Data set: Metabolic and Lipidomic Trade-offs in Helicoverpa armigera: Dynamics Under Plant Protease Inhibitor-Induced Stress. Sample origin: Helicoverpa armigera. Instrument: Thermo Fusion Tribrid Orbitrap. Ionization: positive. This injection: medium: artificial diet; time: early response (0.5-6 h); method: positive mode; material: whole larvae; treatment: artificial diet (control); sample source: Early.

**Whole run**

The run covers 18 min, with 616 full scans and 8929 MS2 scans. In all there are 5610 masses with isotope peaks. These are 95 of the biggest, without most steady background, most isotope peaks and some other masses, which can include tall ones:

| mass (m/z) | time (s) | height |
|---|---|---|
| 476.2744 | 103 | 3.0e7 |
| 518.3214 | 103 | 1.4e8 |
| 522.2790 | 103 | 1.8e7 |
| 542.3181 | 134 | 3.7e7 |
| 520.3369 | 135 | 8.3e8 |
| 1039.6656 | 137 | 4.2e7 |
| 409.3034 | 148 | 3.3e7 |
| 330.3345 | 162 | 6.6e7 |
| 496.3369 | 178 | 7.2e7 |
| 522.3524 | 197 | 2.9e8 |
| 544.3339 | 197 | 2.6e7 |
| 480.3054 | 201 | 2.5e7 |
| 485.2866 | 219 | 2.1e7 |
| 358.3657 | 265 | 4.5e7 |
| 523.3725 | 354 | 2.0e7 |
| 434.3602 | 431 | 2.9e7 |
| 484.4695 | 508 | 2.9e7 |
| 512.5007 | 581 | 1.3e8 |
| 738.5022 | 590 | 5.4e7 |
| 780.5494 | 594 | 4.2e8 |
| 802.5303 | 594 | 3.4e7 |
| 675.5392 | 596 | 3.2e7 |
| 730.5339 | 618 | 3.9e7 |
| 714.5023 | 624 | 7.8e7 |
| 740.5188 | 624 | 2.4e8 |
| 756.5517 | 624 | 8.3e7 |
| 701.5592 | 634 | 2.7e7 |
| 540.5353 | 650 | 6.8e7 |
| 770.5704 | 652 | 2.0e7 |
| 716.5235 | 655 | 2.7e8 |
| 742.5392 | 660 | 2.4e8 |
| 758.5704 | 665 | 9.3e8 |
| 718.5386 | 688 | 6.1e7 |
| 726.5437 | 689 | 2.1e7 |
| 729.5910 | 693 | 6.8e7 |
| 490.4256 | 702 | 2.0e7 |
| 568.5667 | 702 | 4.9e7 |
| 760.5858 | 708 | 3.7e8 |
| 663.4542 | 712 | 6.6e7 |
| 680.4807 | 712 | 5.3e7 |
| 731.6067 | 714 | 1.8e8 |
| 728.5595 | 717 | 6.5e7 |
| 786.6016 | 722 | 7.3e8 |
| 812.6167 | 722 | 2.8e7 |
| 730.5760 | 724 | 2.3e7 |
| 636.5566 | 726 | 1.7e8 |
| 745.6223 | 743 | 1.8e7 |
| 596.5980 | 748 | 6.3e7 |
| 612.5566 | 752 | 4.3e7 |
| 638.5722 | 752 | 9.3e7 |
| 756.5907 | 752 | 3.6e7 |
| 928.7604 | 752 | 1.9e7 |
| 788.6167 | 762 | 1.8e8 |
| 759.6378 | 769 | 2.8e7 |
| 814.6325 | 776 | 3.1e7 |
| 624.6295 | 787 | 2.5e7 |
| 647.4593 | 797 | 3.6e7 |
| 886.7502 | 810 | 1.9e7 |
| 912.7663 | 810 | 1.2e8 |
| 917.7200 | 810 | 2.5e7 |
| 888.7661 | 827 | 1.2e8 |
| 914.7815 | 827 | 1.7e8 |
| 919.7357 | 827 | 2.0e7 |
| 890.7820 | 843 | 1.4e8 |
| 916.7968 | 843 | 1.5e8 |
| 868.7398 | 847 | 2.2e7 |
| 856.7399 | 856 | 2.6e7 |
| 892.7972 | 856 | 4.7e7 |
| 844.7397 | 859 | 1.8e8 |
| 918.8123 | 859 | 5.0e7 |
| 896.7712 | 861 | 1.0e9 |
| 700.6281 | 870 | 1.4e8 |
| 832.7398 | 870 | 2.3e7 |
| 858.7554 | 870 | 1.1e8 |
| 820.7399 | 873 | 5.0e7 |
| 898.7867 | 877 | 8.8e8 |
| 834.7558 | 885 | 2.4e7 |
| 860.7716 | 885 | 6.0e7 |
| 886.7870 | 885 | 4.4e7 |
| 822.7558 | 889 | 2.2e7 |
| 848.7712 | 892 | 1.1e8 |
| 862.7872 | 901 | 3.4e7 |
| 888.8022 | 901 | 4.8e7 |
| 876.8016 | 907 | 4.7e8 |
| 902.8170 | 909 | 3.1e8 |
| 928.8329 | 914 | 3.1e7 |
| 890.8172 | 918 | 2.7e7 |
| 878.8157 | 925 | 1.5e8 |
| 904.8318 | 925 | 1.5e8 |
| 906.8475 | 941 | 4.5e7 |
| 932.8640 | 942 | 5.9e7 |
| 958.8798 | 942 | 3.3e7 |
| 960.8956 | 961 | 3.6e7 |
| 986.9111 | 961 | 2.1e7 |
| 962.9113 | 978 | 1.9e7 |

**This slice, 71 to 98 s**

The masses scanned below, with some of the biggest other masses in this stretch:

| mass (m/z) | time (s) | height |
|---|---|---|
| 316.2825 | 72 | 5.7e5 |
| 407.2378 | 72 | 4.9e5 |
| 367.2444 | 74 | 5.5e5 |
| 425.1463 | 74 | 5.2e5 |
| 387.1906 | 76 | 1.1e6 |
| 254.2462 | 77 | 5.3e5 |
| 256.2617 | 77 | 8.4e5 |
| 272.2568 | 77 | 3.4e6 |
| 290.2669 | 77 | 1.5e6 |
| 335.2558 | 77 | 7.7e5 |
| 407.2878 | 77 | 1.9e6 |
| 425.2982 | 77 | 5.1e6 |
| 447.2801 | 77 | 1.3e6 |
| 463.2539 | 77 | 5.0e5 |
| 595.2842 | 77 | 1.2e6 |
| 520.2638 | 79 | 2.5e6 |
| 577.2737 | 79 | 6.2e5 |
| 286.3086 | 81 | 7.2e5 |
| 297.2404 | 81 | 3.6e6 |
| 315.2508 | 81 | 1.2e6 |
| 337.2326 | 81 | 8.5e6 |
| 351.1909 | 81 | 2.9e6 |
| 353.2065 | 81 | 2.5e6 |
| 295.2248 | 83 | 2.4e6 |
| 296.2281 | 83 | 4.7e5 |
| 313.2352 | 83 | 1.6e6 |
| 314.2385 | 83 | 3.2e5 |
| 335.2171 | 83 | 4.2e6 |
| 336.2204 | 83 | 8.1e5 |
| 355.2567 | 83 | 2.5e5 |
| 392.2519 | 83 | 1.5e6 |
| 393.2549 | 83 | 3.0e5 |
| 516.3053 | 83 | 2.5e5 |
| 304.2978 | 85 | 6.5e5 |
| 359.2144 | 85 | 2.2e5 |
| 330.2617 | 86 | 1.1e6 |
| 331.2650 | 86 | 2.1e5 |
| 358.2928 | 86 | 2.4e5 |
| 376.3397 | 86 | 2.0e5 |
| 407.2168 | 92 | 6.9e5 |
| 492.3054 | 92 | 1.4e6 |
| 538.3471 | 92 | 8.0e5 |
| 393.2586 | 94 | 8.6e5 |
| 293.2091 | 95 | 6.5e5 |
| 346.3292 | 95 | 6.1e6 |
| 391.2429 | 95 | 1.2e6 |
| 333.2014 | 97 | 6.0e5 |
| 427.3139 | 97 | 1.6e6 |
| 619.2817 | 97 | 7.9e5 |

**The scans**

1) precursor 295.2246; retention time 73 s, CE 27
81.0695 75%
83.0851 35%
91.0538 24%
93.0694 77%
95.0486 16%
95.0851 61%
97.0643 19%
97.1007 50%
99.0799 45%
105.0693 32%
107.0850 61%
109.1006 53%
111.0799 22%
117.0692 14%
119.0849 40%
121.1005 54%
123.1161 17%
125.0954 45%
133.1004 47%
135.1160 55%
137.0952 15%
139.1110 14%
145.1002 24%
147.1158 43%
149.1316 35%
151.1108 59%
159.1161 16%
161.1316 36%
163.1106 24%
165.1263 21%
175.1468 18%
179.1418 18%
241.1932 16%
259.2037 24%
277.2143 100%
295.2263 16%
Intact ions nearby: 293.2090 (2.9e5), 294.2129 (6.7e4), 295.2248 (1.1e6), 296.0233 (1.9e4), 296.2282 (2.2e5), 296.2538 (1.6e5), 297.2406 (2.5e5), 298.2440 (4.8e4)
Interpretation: Ion formula C18H31O3+; adduct and structure open. Confidence 1.00.
Peaks:
  295.2263: C18H31O3+ (precursor)
  277.2143: C18H29O2+
  259.2037: C18H27O+
  241.1932: C18H25+
  179.1418: C12H19O+
  175.1468: C13H19+
  165.1263: C11H17O+
  163.1106: C11H15O+
  161.1316: C12H17+
  159.1161: C12H15+
  151.1108: C10H15O+
  149.1316: C11H17+
  147.1158: C11H15+
  145.1002: C11H13+
  139.1110: C9H15O+
  137.0952: C9H13O+
  135.1160: C10H15+
  133.1004: C10H13+
  125.0954: C8H13O+
  123.1161: C9H15+
  121.1005: C9H13+
  119.0849: C9H11+
  117.0692: C9H9+
  111.0799: C7H11O+
  109.1006: C8H13+
  107.0850: C8H11+
  105.0693: C8H9+
  99.0799: C6H11O+
  97.1007: C7H13+
  97.0643: C6H9O+
  95.0851: C7H11+
  95.0486: C6H7O+
  93.0694: C7H9+
  91.0538: C7H7+
  83.0851: C6H11+
  81.0695: C6H9+

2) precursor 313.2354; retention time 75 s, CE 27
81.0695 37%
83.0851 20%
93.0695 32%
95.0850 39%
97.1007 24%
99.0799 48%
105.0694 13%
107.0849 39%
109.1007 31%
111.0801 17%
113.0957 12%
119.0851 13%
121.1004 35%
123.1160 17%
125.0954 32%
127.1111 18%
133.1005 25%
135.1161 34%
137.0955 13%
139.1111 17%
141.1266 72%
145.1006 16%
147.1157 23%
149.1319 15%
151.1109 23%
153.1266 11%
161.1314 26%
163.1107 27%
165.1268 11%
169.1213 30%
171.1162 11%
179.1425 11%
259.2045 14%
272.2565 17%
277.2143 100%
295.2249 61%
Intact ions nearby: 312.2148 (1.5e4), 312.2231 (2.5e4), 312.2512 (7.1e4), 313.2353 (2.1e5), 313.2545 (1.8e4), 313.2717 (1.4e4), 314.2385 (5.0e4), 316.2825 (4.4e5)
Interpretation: Ion formula C18H33O4+; adduct and structure open. Confidence 1.00.
Peaks:
  295.2249: C18H31O3+
  277.2143: C18H29O2+
  259.2045: C18H27O+
  179.1425: C12H19O+
  171.1162: C13H15+
  169.1213: C10H17O2+
  165.1268: C11H17O+
  163.1107: C11H15O+
  161.1314: C12H17+
  153.1266: C10H17O+
  151.1109: C10H15O+
  149.1319: C11H17+
  147.1157: C11H15+
  145.1006: C11H13+
  141.1266: C9H17O+
  139.1111: C9H15O+
  137.0955: C9H13O+
  135.1161: C10H15+
  133.1005: C10H13+
  127.1111: C8H15O+
  125.0954: C8H13O+
  123.1160: C9H15+
  121.1004: C9H13+
  119.0851: C9H11+
  113.0957: C7H13O+
  111.0801: C7H11O+
  109.1007: C8H13+
  107.0849: C8H11+
  105.0694: C8H9+
  99.0799: C6H11O+
  97.1007: C7H13+
  95.0850: C7H11+
  93.0695: C7H9+
  83.0851: C6H11+
  81.0695: C6H9+

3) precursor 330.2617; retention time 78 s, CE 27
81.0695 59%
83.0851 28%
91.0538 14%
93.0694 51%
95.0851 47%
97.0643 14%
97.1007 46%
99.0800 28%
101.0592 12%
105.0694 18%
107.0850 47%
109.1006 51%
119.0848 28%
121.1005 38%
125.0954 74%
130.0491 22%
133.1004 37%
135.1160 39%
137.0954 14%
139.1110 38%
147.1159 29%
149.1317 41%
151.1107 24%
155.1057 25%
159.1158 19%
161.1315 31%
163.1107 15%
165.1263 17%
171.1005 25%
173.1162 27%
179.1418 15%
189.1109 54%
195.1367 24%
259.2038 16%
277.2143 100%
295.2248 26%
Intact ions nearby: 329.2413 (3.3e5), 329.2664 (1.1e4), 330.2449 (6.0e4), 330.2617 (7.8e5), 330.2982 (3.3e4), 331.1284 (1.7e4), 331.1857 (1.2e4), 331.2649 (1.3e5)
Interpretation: Ion formula C18H36NO4+; adduct and structure open. Confidence 1.00.
Peaks:
  295.2248: C18H31O3+
  277.2143: C18H29O2+
  259.2038: C18H27O+
  189.1109: C9H17O4+
  179.1418: C12H19O+
  173.1162: C9H17O3+
  171.1005: C9H15O3+
  165.1263: C11H17O+
  163.1107: C11H15O+
  161.1315: C12H17+
  159.1158: C12H15+
  155.1057: C9H15O2+
  151.1107: C10H15O+
  149.1317: C11H17+
  147.1159: C11H15+
  139.1110: C9H15O+
  137.0954: C9H13O+
  135.1160: C10H15+
  133.1004: C10H13+
  125.0954: C8H13O+
  121.1005: C9H13+
  119.0848: C9H11+
  109.1006: C8H13+
  107.0850: C8H11+
  105.0694: C8H9+
  101.0592: C5H9O2+
  99.0800: C6H11O+
  97.1007: C7H13+
  97.0643: C6H9O+
  95.0851: C7H11+
  93.0694: C7H9+
  91.0538: C7H7+
  83.0851: C6H11+
  81.0695: C6H9+

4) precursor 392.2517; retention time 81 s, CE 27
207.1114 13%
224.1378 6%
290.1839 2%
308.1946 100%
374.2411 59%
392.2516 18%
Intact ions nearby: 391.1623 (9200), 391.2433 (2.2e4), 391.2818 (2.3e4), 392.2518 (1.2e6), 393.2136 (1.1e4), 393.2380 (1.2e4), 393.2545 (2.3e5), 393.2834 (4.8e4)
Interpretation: C21H34N3O4+; most likely C21H33N3O4 as [M+H]+. No structure assigned. Confidence 0.99. Likely class: Benzene and substituted derivatives.
Ranked candidates for C21H33N3O4 [M+H]+:
  CC(C)(C)C(=O)Nc1cc(NC(=O)C(C)(C)C)c(O)c(NC(=O)C(C)(C)C)c1 (in silico), p=0.04
  CC(C)CC(=O)Nc1cc(NC(=O)CC(C)C)c(O)c(NC(=O)CC(C)C)c1 (in silico), p=0.04
  CCCCC(=O)Nc1cc(NC(=O)CCCC)c(O)c(NC(=O)CCCC)c1 (in silico), p=0.03
  not listed, p=0.89
Peaks:
  392.2516: C21H34N3O4+ (precursor)
  374.2411: C21H32N3O3+
  308.1946: C16H26N3O3+
  224.1378: C11H18N3O2+
  207.1114: C11H15N2O2+

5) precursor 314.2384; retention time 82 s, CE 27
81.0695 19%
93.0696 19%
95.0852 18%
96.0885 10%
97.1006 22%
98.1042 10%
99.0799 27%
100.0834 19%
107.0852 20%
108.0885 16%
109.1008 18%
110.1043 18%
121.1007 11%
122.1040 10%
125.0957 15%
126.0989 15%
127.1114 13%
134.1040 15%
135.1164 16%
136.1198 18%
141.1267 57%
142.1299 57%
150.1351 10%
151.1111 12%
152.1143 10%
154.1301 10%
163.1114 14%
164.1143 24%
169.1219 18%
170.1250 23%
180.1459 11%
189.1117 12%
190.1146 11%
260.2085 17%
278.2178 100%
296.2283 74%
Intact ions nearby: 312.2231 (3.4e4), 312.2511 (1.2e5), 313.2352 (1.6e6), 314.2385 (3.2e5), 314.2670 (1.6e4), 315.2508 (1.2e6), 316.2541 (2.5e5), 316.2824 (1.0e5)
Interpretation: Best ion formula, uncertain: C18H33O4+. What was isolated is the M+1 isotope of that ion.

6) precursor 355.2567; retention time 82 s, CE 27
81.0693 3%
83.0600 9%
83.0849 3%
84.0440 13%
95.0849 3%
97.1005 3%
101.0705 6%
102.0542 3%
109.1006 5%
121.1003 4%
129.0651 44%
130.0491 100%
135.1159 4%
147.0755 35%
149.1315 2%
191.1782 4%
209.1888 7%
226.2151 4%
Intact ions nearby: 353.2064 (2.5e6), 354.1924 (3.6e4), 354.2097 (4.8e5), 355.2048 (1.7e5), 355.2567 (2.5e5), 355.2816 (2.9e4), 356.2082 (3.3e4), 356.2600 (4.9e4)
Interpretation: C19H35N2O4+; most likely C19H34N2O4 as [M+H]+. No structure assigned. Confidence 0.97. Likely class: Carboxylic acids and derivatives.
Peaks:
  226.2151: C14H28NO+
  209.1888: C14H25O+
  147.0755: C5H11N2O3+
  130.0491: C5H8NO3+
  129.0651: C5H9N2O2+
  109.1006: C8H13+
  101.0705: C4H9N2O+
  84.0440: C4H6NO+
  83.0600: C4H7N2+

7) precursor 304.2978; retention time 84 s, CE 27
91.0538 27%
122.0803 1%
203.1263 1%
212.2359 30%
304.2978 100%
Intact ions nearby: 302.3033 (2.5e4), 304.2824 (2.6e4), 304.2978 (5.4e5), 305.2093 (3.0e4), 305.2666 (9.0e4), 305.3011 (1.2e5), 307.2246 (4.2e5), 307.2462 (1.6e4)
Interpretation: Best ion formula, uncertain: C21H38N+. Confidence 0.81. Likely class: Benzene and substituted derivatives.
Peaks:
  304.2978: C21H38N+ (precursor)
  212.2359: C14H30N+
  91.0538: C7H7+

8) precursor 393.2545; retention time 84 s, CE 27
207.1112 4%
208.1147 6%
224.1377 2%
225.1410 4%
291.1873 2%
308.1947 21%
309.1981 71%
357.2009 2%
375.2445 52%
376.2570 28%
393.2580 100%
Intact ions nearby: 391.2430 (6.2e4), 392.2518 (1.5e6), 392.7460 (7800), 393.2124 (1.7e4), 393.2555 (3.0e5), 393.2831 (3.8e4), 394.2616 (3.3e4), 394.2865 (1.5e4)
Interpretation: Best ion formula, uncertain: C21H34N3O4+. What was isolated is the M+1 isotope of that ion.

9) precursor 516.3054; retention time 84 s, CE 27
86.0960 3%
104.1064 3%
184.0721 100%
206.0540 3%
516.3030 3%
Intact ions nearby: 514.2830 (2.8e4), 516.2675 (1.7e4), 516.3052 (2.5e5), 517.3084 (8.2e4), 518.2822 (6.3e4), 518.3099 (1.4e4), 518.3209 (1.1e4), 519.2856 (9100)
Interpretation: [M+H]+ of LPC 18:4, C26H46NO7P. Confidence 0.92.
Peaks:
  516.3030: C26H47NO7P+ (precursor)
  184.0721: C5H15NO4P+

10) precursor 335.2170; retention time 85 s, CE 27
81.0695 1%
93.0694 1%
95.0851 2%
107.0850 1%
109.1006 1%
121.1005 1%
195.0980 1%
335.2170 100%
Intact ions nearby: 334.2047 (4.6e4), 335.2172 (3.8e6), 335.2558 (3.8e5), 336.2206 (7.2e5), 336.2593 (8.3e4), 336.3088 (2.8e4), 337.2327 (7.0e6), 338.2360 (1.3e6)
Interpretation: Comes out with scan 2, and the two masses fit one molecule, C18H32O4, as [M+H]+ there and [M+Na]+ here. The ion is then C18H32NaO4+.
Peaks:
  335.2170: C18H32NaO4+ (precursor)
  195.0980: C9H16NaO3+
  121.1005: C9H13+
  109.1006: C8H13+
  107.0850: C8H11+
  95.0851: C7H11+
  93.0694: C7H9+
  81.0695: C6H9+

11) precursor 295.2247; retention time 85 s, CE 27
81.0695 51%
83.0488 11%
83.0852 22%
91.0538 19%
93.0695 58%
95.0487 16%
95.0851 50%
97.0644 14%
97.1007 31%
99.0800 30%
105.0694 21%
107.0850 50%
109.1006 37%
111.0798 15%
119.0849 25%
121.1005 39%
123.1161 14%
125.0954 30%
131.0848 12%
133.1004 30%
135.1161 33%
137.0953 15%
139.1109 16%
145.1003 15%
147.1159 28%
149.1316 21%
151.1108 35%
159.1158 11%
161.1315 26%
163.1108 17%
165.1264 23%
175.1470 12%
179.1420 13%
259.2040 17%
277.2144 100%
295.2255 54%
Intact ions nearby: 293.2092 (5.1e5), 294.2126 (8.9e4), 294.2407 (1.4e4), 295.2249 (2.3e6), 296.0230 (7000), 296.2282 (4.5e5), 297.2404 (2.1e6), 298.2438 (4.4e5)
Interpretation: Best ion formula, uncertain: C18H31O3+. Confidence 0.80.
Peaks:
  295.2255: C18H31O3+ (precursor)
  277.2144: C18H29O2+
  259.2040: C18H27O+
  179.1420: C12H19O+
  175.1470: C13H19+
  165.1264: C11H17O+
  163.1108: C11H15O+
  161.1315: C12H17+
  159.1158: C12H15+
  151.1108: C10H15O+
  149.1316: C11H17+
  147.1159: C11H15+
  145.1003: C11H13+
  139.1109: C9H15O+
  137.0953: C9H13O+
  135.1161: C10H15+
  133.1004: C10H13+
  131.0848: C10H11+
  125.0954: C8H13O+
  123.1161: C9H15+
  121.1005: C9H13+
  119.0849: C9H11+
  111.0798: C7H11O+
  109.1006: C8H13+
  107.0850: C8H11+
  105.0694: C8H9+
  99.0800: C6H11O+
  97.1007: C7H13+
  97.0644: C6H9O+
  95.0851: C7H11+
  95.0487: C6H7O+
  93.0695: C7H9+
  91.0538: C7H7+
  83.0852: C6H11+
  83.0488: C5H7O+
  81.0695: C6H9+

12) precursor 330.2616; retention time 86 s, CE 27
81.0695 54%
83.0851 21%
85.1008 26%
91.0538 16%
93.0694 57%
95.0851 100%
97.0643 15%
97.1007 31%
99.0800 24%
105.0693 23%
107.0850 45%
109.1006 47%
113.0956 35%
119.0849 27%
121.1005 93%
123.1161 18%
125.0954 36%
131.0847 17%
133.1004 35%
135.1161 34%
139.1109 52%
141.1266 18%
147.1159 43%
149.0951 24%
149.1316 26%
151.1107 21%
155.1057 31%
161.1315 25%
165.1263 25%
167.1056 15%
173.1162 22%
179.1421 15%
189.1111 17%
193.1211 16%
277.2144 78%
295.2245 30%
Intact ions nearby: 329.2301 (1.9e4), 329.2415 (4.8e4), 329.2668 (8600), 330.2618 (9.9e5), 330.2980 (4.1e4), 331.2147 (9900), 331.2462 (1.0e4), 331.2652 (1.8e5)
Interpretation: Best ion formula, uncertain: C18H36NO4+. This ion alone may not settle the call. Confidence 0.90.
Peaks:
  295.2245: C18H31O3+
  277.2144: C18H29O2+
  189.1111: C9H17O4+
  179.1421: C12H19O+
  173.1162: C9H17O3+
  167.1056: C10H15O2+
  165.1263: C11H17O+
  161.1315: C12H17+
  155.1057: C9H15O2+
  151.1107: C10H15O+
  149.1316: C11H17+
  149.0951: C10H13O+
  147.1159: C11H15+
  141.1266: C9H17O+
  139.1109: C9H15O+
  135.1161: C10H15+
  133.1004: C10H13+
  131.0847: C10H11+
  125.0954: C8H13O+
  123.1161: C9H15+
  121.1005: C9H13+
  119.0849: C9H11+
  113.0956: C7H13O+
  109.1006: C8H13+
  107.0850: C8H11+
  105.0693: C8H9+
  99.0800: C6H11O+
  97.1007: C7H13+
  97.0643: C6H9O+
  95.0851: C7H11+
  93.0694: C7H9+
  91.0538: C7H7+
  85.1008: C6H13+
  83.0851: C6H11+
  81.0695: C6H9+

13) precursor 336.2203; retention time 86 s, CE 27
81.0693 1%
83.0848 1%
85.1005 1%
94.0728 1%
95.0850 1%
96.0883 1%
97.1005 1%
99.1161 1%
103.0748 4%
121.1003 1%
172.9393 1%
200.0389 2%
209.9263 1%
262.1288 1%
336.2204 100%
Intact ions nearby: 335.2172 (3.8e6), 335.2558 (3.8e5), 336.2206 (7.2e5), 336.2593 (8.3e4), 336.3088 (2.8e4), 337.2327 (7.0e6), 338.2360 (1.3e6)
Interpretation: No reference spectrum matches. Formula: undetermined. Fragments with one fitting formula: 121.1003 C9H13+, 99.1161 C7H15+, 97.1005 C7H13+, 95.0850 C7H11+, 85.1005 C6H13+, 83.0848 C6H11+, 81.0693 C6H9+.

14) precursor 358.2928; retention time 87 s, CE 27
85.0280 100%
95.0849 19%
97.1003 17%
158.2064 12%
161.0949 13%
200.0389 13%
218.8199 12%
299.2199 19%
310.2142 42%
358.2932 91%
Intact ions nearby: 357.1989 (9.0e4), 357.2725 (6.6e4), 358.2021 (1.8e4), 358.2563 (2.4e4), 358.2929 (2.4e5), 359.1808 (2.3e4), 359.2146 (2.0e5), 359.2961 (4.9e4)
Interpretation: Best ion formula, uncertain: C20H40NO4+. A better scan would help confirm this. Confidence 0.76.
Peaks:
  358.2932: C20H40NO4+ (precursor)
  299.2199: C17H31O4+
  161.0949: C11H13O+
  97.1003: C7H13+
  95.0849: C7H11+
  85.0280: C4H5O2+

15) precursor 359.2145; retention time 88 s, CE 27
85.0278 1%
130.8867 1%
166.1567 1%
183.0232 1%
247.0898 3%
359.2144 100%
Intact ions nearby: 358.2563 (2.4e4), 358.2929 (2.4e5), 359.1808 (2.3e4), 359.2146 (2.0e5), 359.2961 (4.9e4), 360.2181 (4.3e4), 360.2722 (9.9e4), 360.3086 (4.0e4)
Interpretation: Best ion formula, uncertain: C22H32O2P+.

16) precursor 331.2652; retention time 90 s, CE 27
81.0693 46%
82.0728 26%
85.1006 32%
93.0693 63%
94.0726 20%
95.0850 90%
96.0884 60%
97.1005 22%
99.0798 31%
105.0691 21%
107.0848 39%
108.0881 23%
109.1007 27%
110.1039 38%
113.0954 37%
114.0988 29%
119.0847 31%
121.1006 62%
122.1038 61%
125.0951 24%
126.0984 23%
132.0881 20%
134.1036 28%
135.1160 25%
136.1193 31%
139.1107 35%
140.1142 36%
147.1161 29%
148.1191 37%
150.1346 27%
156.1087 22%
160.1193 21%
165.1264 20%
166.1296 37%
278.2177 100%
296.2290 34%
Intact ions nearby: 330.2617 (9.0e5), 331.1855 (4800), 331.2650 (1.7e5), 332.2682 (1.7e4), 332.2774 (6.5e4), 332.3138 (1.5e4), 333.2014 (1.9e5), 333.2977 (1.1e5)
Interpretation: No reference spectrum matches. Formula: undetermined. Fragments with one fitting formula: 147.1161 C11H15+, 135.1160 C10H15+, 121.1006 C9H13+, 119.0847 C9H11+, 109.1007 C8H13+, 107.0848 C8H11+, 105.0691 C8H9+, 97.1005 C7H13+, 95.0850 C7H11+, 93.0693 C7H9+, 85.1006 C6H13+, 81.0693 C6H9+.

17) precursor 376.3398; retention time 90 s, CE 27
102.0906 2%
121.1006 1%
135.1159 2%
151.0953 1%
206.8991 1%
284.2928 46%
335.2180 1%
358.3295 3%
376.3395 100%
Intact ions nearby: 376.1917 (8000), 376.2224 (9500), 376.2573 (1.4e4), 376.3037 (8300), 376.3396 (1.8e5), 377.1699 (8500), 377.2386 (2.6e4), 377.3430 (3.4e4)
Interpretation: Best ion formula, uncertain: C21H46NO4+. Confidence 0.72.
Ranked candidates for C21H45NO4 [M+H]+:
  5-(hexadecylamino)pentane-1,2,3,4-tetrol, CCCCCCCCCCCCCCCCNCC(O)C(O)C(O)CO, p=0.29
  not listed, p=0.71
Peaks:
  376.3395: C21H46NO4+ (precursor)
  358.3295: C21H44NO3+
  284.2928: C18H38NO+
  135.1159: C10H15+

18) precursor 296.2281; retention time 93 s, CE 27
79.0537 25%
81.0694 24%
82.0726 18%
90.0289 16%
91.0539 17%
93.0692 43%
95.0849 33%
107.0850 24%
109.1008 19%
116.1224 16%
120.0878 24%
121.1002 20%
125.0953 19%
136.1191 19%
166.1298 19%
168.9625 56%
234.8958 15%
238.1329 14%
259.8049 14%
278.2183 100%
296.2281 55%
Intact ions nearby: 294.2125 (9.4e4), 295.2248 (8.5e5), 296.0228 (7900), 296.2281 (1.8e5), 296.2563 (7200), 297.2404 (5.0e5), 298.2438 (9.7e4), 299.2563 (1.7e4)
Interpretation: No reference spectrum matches. Formula: undetermined. Fragments with one fitting formula: 95.0849 C7H11+, 93.0692 C7H9+, 91.0539 C7H7+, 81.0694 C6H9+, 79.0537 C6H7+.

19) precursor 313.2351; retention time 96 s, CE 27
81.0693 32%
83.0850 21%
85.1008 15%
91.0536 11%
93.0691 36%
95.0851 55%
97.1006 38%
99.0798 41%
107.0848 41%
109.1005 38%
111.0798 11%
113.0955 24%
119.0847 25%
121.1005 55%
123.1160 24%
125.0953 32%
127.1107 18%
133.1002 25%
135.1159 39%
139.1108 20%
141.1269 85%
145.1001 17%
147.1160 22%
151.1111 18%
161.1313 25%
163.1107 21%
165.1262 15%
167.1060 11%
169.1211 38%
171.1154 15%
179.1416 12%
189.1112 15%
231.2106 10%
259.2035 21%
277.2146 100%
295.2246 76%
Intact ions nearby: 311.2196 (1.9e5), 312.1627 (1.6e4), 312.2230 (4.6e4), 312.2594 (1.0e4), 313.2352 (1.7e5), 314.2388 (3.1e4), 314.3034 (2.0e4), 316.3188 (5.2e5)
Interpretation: This mass peaks at the same time as that of scan 3, and together they fit one molecule, C18H32O4, as [M+NH4]+ there and [M+H]+ here. The ion is then C18H33O4+.
Peaks:
  295.2246: C18H31O3+
  277.2146: C18H29O2+
  259.2035: C18H27O+
  231.2106: C17H27+
  189.1112: C9H17O4+
  179.1416: C12H19O+
  171.1154: C13H15+
  169.1211: C10H17O2+
  167.1060: C10H15O2+
  165.1262: C11H17O+
  163.1107: C11H15O+
  161.1313: C12H17+
  151.1111: C10H15O+
  147.1160: C11H15+
  145.1001: C11H13+
  141.1269: C9H17O+
  139.1108: C9H15O+
  135.1159: C10H15+
  133.1002: C10H13+
  127.1107: C8H15O+
  125.0953: C8H13O+
  123.1160: C9H15+
  121.1005: C9H13+
  119.0847: C9H11+
  113.0955: C7H13O+
  111.0798: C7H11O+
  109.1005: C8H13+
  107.0848: C8H11+
  99.0798: C6H11O+
  97.1006: C7H13+
  95.0851: C7H11+
  93.0691: C7H9+
  91.0536: C7H7+
  85.1008: C6H13+
  83.0850: C6H11+
  81.0693: C6H9+

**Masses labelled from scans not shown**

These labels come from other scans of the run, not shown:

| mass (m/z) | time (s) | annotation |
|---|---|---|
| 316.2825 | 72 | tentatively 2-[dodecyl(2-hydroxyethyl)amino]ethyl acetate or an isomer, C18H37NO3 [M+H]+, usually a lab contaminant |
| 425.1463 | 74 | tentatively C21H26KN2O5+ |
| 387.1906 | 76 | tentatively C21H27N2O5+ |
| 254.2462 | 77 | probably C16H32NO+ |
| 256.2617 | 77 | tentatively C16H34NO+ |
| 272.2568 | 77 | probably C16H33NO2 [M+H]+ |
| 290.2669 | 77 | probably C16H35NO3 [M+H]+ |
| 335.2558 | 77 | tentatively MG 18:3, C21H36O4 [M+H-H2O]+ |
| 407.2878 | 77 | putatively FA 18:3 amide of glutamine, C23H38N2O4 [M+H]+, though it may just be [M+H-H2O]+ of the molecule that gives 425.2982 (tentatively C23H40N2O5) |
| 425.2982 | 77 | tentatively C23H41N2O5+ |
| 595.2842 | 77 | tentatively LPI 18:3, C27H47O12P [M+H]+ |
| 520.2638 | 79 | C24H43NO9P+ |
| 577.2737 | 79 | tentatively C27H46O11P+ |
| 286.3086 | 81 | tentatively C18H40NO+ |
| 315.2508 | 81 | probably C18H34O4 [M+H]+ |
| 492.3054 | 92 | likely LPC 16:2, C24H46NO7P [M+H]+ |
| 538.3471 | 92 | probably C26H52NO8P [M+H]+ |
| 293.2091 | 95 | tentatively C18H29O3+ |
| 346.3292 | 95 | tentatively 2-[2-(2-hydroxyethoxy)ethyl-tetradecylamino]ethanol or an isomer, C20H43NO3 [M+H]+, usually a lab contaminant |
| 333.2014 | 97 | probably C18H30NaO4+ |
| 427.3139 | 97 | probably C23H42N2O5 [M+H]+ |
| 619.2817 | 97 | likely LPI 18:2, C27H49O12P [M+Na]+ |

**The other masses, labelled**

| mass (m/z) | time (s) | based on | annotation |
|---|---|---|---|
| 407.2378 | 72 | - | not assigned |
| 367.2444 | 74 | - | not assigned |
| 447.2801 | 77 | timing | probably [M+Na]+ of the molecule that gives 425.2982 (tentatively C23H40N2O5) |
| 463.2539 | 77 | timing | probably [M+K]+ of the molecule that gives 425.2982 (tentatively C23H40N2O5) |
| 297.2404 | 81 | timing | probably [M+H-H2O]+ of the molecule that gives 315.2508 (C18H34O4) |
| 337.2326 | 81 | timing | probably [M+Na]+ of the molecule that gives 315.2508 (C18H34O4) |
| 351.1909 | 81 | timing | probably [M+K]+ of the molecule that gives 335.2171 (tentatively C18H32O4) |
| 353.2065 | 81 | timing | probably [M+K]+ of the molecule that gives 315.2508 (C18H34O4) |
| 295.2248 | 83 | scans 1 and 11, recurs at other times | C18H31O3+ (perhaps background, or a peak's tail) |
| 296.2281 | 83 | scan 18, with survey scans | probably an isotope peak of 295.2248 |
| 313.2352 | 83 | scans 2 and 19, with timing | probably [M+H]+ of the molecule that gives 335.2171 (tentatively C18H32O4) |
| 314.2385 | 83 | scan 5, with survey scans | probably an isotope peak of 313.2352 |
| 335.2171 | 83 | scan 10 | tentatively C18H32NaO4+, which with 313.2352, 330.2617 and 351.1909 fits [M+Na]+ of C18H32O4 |
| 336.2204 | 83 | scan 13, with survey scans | probably an isotope peak of 335.2171 |
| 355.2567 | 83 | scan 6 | probably C19H34N2O4 [M+H]+ |
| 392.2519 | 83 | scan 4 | probably C21H33N3O4 [M+H]+ |
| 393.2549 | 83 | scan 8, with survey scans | probably an isotope peak of 392.2519 |
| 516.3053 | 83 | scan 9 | LPC 18:4, C26H46NO7P [M+H]+ |
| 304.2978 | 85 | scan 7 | tentatively C21H38N+ |
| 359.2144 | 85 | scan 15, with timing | tentatively C22H32O2P+, though it may just be [M+2Na-H]+ of the molecule that gives 315.2508 (C18H34O4) |
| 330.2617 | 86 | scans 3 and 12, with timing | probably [M+NH4]+ of the molecule that gives 335.2171 (tentatively C18H32O4) |
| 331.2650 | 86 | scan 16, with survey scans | probably an isotope peak of 330.2617 |
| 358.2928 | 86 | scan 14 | tentatively C20H40NO4+ |
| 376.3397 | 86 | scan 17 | tentatively C21H46NO4+ |
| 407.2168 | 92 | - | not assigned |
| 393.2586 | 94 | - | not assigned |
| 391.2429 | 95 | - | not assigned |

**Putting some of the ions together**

- At 77 s, 3 masses probably come from one molecule, C23H40N2O5: 425.2982 [M+H]+, 447.2801 [M+Na]+ and 463.2539 [M+K]+.
- At 81 s, 4 masses probably come from one molecule, C18H34O4: 315.2508 [M+H]+, 337.2326 [M+Na]+, 353.2065 [M+K]+ and 297.2404 [M+H-H2O]+.
- At 83 s, 4 masses probably come from one molecule, C18H32O4: 335.2171 [M+Na]+, 313.2352 [M+H]+, 330.2617 [M+NH4]+ and 351.1909 [M+K]+.